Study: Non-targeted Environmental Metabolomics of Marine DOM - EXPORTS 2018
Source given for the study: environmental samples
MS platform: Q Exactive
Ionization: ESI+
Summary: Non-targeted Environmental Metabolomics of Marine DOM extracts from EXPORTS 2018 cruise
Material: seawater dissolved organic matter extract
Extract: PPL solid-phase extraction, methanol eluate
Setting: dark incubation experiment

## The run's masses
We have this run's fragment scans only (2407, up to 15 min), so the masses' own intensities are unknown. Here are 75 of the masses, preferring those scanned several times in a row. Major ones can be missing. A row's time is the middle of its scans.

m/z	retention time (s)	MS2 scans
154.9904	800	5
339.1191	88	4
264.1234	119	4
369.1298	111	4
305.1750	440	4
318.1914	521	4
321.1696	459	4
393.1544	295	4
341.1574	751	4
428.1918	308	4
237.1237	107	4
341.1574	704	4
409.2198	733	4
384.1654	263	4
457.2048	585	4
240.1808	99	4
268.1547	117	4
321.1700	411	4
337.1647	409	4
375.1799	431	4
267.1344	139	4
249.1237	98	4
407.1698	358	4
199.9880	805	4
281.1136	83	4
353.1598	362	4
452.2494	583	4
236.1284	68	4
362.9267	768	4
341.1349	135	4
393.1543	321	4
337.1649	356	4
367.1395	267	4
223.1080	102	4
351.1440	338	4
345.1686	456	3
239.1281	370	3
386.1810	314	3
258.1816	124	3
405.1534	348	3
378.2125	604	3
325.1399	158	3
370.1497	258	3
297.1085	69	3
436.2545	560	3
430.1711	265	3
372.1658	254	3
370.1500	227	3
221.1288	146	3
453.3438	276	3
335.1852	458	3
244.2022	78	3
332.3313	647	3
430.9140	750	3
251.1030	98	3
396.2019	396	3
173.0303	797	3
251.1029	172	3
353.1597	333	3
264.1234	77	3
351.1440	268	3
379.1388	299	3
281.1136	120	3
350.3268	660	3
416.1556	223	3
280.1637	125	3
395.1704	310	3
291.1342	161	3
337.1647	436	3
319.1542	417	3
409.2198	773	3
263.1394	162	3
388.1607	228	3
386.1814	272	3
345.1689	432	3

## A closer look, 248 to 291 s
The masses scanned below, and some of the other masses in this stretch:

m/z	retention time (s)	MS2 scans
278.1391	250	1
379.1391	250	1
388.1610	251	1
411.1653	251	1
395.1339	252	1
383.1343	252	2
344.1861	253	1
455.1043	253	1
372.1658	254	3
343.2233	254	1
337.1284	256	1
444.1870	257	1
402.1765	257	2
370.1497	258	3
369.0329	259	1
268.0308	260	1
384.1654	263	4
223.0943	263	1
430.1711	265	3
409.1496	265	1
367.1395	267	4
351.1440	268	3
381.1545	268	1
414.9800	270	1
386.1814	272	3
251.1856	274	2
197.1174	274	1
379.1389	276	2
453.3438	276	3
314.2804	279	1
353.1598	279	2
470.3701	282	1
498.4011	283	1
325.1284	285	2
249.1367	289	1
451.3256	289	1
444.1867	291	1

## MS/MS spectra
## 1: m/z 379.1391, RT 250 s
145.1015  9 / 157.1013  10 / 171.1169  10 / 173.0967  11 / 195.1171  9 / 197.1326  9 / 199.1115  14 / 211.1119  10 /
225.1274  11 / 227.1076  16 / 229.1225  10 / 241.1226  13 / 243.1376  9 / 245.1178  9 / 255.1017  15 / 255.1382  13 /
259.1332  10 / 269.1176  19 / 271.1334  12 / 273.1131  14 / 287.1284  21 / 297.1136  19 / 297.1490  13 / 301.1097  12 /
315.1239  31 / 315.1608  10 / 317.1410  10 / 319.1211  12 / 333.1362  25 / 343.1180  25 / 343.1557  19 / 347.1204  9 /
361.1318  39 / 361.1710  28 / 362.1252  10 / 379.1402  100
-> Composition C19H23O8+; not identified further. (p = 0.98).
Peak assignments:
- 145.1015 C11H13+
- 157.1013 C12H13+
- 171.1169 C13H15+
- 173.0967 C12H13O+
- 195.1171 C15H15+
- 197.1326 C15H17+
- 199.1115 C14H15O+
- 211.1119 C15H15O+
- 225.1274 C16H17O+
- 227.1076 C15H15O2+
- 229.1225 C15H17O2+
- 241.1226 C16H17O2+
- 243.1376 C16H19O2+
- 245.1178 C15H17O3+
- 255.1017 C16H15O3+
- 255.1382 C17H19O2+
- 259.1332 C16H19O3+
- 269.1176 C17H17O3+
- 271.1334 C17H19O3+
- 273.1131 C16H17O4+
- 287.1284 C17H19O4+ (C2H4O4 lost)
- 343.1180 C19H19O6+ (2 H2O lost)
- 379.1402 C19H23O8+ (precursor)

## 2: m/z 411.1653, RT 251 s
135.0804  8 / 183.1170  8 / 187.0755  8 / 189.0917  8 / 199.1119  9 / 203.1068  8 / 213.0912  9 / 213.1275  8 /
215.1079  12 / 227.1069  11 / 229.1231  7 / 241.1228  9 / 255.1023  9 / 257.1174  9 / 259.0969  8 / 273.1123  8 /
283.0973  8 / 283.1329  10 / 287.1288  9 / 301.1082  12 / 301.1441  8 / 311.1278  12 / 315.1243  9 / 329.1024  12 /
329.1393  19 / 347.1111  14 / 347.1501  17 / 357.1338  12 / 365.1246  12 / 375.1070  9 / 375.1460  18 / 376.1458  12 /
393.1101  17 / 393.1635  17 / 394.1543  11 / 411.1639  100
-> [M+H]+ of C20H26O9; a weak lead is Bruceine D, CC1=CC(=O)C(O)C2(C)C1CC1OC(=O)C(O)C3(O)C4(C)OCC13C2C(O)C4O or something close to it. A better scan would help confirm this. (p = 0.51).
Peak assignments:
- 135.0804 C9H11O+
- 183.1170 C14H15+
- 187.0755 C12H11O2+
- 189.0917 C12H13O2+
- 199.1119 C14H15O+
- 203.1068 C13H15O2+
- 213.0912 C14H13O2+
- 213.1275 C15H17O+
- 227.1069 C15H15O2+
- 229.1231 C15H17O2+
- 241.1228 C16H17O2+
- 257.1174 C16H17O3+
- 259.0969 C15H15O4+
- 273.1123 C16H17O4+
- 283.0973 C17H15O4+
- 283.1329 C18H19O3+
- 287.1288 C17H19O4+
- 301.1082 C17H17O5+
- 301.1441 C18H21O4+
- 311.1278 C19H19O4+
- 329.1024 C18H17O6+
- 329.1393 C19H21O5+
- 347.1501 C19H23O6+ (CH2O2 + H2O lost)
- 357.1338 C20H21O6+ (3 H2O lost)
- 411.1639 C20H27O9+ (precursor)

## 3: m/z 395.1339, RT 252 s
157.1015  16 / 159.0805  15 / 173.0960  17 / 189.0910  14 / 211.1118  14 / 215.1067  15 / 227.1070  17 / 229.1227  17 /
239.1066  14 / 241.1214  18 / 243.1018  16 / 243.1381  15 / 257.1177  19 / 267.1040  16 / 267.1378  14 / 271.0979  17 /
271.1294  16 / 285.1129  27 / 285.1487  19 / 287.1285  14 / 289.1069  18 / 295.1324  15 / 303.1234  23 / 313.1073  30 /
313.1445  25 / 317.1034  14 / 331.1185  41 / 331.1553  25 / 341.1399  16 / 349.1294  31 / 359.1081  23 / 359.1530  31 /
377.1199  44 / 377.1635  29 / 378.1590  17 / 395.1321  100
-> C19H23O9+; most likely C19H22O9 as [M+H]+. No structure assigned. (p = 0.94).
Peak assignments:
- 157.1015 C12H13+
- 159.0805 C11H11O+
- 173.0960 C12H13O+
- 189.0910 C12H13O2+
- 211.1118 C15H15O+
- 215.1067 C14H15O2+
- 227.1070 C15H15O2+
- 229.1227 C15H17O2+
- 239.1066 C16H15O2+
- 243.1018 C15H15O3+
- 243.1381 C16H19O2+
- 257.1177 C16H17O3+
- 285.1129 C17H17O4+
- 287.1285 C17H19O4+
- 289.1069 C16H17O5+
- 303.1234 C17H19O5+ (C2H4O4 lost)
- 313.1073 C18H17O5+
- 331.1185 C18H19O6+ (CH2O2 + H2O lost)
- 349.1294 C18H21O7+ (CH2O2 lost)
- 395.1321 C19H23O9+ (precursor)

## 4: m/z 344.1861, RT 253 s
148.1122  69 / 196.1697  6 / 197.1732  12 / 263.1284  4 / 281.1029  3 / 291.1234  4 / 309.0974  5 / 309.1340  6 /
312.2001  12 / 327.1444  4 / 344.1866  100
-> Tentative composition C20H26NO4+. (p = 0.52).
Peak assignments:
- 148.1122 C10H14N+
- 196.1697 C12H22NO+
- 263.1284 C15H19O4+ (C5H7N lost)
- 344.1866 C20H26NO4+ (precursor)

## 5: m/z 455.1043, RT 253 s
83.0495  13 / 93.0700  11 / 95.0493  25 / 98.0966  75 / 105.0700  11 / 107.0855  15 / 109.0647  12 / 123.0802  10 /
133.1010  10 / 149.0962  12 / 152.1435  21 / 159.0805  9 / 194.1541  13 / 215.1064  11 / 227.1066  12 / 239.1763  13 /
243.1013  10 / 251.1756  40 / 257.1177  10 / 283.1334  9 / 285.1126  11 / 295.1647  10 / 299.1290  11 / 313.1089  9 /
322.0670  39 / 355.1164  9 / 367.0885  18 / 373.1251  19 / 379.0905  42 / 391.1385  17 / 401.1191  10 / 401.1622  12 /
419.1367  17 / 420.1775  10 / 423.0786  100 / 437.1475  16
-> Precursor loses CH4O to 423.0786. Small ions: 152.1435 C10H18N+, 149.0962 C10H13O+, 133.1010 C10H13+, 109.0647 C7H9O+, 107.0855 C8H11+, 105.0700 C8H9+, 98.0966 C6H12N+, 95.0493 C6H7O+, 93.0700 C7H9+, 83.0495 C5H7O+. No formula scored well. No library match.

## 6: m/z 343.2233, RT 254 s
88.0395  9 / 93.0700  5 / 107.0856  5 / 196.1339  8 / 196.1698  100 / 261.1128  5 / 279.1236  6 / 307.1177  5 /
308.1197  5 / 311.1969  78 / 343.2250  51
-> Tentative composition C17H31N2O5+. A better scan would help confirm this. (p = 0.80).
Peak assignments:
- 88.0395 C3H6NO2+
- 93.0700 C7H9+
- 107.0856 C8H11+
- 196.1339 C11H18NO2+
- 196.1698 C12H22NO+
- 311.1969 C16H27N2O4+ (CH4O lost)
- 343.2250 C17H31N2O5+ (precursor)

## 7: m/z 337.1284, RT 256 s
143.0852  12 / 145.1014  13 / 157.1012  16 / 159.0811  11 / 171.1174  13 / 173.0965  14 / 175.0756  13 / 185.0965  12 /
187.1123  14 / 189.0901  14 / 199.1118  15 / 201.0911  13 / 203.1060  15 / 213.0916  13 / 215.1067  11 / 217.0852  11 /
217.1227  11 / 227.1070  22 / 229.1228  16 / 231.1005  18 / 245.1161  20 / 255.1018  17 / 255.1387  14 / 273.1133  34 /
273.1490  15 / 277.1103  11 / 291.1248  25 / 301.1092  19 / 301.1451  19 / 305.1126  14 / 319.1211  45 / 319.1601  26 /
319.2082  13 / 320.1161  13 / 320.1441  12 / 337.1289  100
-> Tentative composition C17H21O7+. (p = 0.67).
Peak assignments:
- 143.0852 C11H11+
- 145.1014 C11H13+
- 157.1012 C12H13+
- 159.0811 C11H11O+
- 171.1174 C13H15+
- 173.0965 C12H13O+
- 175.0756 C11H11O2+
- 185.0965 C13H13O+
- 187.1123 C13H15O+
- 199.1118 C14H15O+
- 201.0911 C13H13O2+
- 203.1060 C13H15O2+
- 213.0916 C14H13O2+
- 215.1067 C14H15O2+
- 217.0852 C13H13O3+
- 217.1227 C14H17O2+
- 227.1070 C15H15O2+
- 229.1228 C15H17O2+
- 255.1018 C16H15O3+
- 273.1133 C16H17O4+ (CH2O2 + H2O lost)
- 337.1289 C17H21O7+ (precursor)

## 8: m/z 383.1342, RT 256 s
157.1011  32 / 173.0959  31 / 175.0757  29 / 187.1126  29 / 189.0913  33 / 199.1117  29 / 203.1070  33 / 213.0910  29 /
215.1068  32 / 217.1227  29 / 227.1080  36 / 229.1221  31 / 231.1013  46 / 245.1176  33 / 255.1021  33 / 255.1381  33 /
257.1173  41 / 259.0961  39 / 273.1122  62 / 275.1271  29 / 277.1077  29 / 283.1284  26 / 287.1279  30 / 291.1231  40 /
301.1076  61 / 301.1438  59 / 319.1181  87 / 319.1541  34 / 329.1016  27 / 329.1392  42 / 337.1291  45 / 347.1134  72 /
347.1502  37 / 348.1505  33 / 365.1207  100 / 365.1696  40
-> Precursor loses 2 H2O to 347.1134, CH2O2 to 337.1291, 3 H2O to 329.1016, CH2O2 + H2O to 319.1181. Small ions: 157.1011 C12H13+. No formula scored well. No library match.

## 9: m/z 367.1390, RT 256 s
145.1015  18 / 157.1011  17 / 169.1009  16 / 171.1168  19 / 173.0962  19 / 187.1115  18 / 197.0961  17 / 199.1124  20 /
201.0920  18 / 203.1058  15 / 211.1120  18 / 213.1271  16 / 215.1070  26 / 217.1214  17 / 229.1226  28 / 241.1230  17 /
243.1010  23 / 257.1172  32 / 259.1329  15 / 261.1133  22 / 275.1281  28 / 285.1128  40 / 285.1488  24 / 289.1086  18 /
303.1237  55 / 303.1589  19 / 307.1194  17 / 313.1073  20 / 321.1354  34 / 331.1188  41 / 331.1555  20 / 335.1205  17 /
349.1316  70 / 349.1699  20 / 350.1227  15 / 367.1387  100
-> C18H23O8+; most likely C18H22O8 as [M+H]+. No structure assigned. (p = 0.87).
Peak assignments:
- 145.1015 C11H13+
- 157.1011 C12H13+
- 169.1009 C13H13+
- 171.1168 C13H15+
- 173.0962 C12H13O+
- 187.1115 C13H15O+
- 197.0961 C14H13O+
- 199.1124 C14H15O+
- 201.0920 C13H13O2+
- 211.1120 C15H15O+
- 213.1271 C15H17O+
- 215.1070 C14H15O2+
- 229.1226 C15H17O2+
- 241.1230 C16H17O2+
- 243.1010 C15H15O3+
- 257.1172 C16H17O3+
- 259.1329 C16H19O3+
- 261.1133 C15H17O4+
- 275.1281 C16H19O4+ (C2H4O4 lost)
- 285.1128 C17H17O4+
- 303.1237 C17H19O5+ (CH2O2 + H2O lost)
- 313.1073 C18H17O5+ (3 H2O lost)
- 331.1188 C18H19O6+ (2 H2O lost)
- 367.1387 C18H23O8+ (precursor)

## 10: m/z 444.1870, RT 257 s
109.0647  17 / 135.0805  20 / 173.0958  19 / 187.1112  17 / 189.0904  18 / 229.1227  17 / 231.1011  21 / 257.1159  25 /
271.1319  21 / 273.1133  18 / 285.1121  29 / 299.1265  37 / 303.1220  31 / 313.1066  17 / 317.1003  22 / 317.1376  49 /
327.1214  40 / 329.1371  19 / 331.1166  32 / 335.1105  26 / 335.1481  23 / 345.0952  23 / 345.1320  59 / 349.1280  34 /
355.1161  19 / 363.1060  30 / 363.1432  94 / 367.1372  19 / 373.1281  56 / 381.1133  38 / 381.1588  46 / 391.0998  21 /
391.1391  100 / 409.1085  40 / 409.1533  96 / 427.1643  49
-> C20H30NO10+; most likely C20H26O10 as [M+NH4]+. No structure assigned.

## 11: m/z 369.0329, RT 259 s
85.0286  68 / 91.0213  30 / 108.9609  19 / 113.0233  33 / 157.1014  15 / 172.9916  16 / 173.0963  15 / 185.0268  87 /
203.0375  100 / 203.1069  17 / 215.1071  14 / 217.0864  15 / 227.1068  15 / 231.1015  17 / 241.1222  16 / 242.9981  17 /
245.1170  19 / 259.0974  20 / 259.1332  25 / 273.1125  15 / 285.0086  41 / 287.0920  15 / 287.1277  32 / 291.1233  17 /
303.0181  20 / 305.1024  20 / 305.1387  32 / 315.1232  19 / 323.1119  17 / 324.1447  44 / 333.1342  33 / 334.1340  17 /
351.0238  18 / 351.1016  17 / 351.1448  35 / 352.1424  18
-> Small ions: 157.1014 C12H13+, 113.0233 C5H5O3+, 85.0286 C4H5O2+. No formula scored well. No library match.

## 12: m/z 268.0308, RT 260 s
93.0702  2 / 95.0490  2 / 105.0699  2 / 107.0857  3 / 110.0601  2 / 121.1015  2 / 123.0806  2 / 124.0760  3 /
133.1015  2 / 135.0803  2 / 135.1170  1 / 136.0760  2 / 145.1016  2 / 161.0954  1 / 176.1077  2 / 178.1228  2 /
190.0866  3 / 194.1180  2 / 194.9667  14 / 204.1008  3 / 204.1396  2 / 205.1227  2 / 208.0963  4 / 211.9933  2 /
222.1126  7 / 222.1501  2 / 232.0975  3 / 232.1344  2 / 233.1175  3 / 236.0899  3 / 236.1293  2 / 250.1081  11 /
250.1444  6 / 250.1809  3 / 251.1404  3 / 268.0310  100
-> No formula scored well. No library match.

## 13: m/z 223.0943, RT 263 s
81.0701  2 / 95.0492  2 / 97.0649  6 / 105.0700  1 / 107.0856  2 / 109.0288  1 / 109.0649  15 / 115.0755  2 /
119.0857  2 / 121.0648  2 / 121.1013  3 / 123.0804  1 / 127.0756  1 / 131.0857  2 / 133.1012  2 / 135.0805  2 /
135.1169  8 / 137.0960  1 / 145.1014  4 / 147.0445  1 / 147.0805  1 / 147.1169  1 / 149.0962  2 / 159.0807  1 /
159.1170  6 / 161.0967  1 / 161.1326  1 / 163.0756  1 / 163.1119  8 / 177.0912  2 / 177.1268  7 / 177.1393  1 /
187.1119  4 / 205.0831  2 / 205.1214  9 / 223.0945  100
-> C10H16NaO4+; most likely C10H16O4 as [M+Na]+. No structure assigned. (p = 0.94).
Peak assignments:
- 81.0701 C6H9+
- 95.0492 C6H7O+
- 97.0649 C6H9O+
- 105.0700 C8H9+
- 107.0856 C8H11+
- 109.0288 C6H5O2+
- 109.0649 C7H9O+
- 115.0755 C6H11O2+
- 119.0857 C9H11+
- 121.0648 C8H9O+
- 121.1013 C9H13+
- 127.0756 C7H11O2+ (C3H5NaO2 lost)
- 131.0857 C10H11+
- 135.0805 C9H11O+
- 137.0960 C9H13O+ (CH3NaO3 lost)
- 147.0805 C10H11O+
- 149.0962 C10H13O+
- 163.0756 C10H11O2+
- 205.0831 C10H14NaO3+ (H2O lost)
- 223.0945 C10H16NaO4+ (precursor)

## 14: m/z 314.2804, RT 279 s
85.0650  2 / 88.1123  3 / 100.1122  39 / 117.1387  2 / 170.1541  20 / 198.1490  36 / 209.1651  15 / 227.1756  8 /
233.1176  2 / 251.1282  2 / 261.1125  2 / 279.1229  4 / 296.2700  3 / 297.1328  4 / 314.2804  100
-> C17H36N3O2+; most likely C17H35N3O2 as [M+H]+. No structure assigned. (p = 0.97).
Candidates for C17H35N3O2 [M+H]+, with the chance of each:
- 0.20 CCCCCNC(=O)CCCCC(=O)NCCCCCCN (in silico)
- 0.80 something else
Peak assignments:
- 85.0650 C5H9O+
- 88.1123 C5H14N+
- 100.1122 C6H14N+
- 117.1387 C6H17N2+
- 170.1541 C10H20NO+
- 198.1490 C11H20NO2+
- 227.1756 C12H23N2O2+ (C5H13N lost)
- 296.2700 C17H34N3O+ (H2O lost)
- 314.2804 C17H36N3O2+ (precursor)

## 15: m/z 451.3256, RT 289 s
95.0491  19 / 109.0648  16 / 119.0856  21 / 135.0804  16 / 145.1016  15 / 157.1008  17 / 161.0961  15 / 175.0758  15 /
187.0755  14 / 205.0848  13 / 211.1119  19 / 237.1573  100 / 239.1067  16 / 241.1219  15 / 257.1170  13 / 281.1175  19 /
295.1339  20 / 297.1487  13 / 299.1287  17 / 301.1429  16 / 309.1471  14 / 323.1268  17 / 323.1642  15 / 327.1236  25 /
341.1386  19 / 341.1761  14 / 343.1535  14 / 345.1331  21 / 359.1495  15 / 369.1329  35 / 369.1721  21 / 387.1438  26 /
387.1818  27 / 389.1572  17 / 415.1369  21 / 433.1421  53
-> Tentative composition C22H44N4NaO4+. This ion alone may not settle the call.

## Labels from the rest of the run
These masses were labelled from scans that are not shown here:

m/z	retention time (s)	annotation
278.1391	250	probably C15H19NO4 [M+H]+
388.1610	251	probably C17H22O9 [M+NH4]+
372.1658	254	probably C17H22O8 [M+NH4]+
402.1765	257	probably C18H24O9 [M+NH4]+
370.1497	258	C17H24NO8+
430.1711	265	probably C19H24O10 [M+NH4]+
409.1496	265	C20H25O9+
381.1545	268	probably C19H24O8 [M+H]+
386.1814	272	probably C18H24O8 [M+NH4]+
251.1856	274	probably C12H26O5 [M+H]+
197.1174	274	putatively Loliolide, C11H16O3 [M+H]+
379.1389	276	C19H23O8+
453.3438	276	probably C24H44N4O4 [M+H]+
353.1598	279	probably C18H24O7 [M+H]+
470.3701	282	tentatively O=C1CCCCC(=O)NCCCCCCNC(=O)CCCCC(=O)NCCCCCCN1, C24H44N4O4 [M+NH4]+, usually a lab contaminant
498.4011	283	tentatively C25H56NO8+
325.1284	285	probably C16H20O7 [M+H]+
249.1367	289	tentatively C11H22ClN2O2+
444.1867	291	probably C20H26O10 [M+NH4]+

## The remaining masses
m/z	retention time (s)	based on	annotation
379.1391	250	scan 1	C19H23O8+
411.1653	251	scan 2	tentatively Bruceine D or an isomer, C20H26O9 [M+H]+
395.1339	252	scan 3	probably C19H22O9 [M+H]+
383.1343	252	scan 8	unassigned
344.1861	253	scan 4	tentatively C20H26NO4+
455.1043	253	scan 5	unassigned
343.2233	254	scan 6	tentatively C17H31N2O5+
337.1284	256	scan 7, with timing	probably [M+H-H2O]+ of the molecule that gives 372.1658 (C17H22O8)
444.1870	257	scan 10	probably C20H26O10 [M+NH4]+
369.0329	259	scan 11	unassigned
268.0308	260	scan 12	unassigned
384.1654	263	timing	probably [M+NH4]+ of the molecule that gives 367.1395 (C18H22O8)
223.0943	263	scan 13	probably C10H16O4 [M+Na]+
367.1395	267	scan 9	probably C18H22O8 [M+H]+
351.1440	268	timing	probably [M+H-H2O]+ of the molecule that gives 386.1814 (C18H24O8)
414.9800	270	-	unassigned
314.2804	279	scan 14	probably C17H35N3O2 [M+H]+
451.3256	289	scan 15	tentatively C22H44N4NaO4+

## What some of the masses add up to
- At 254 s, 2 masses probably come from one molecule, C17H22O8: 372.1658 [M+NH4]+ and 337.1284 [M+H-H2O]+.
- At 267 s, 2 masses probably come from one molecule, C18H22O8: 367.1395 [M+H]+ and 384.1654 [M+NH4]+.
- At 272 s, 2 masses probably come from one molecule, C18H24O8: 386.1814 [M+NH4]+ and 351.1440 [M+H-H2O]+.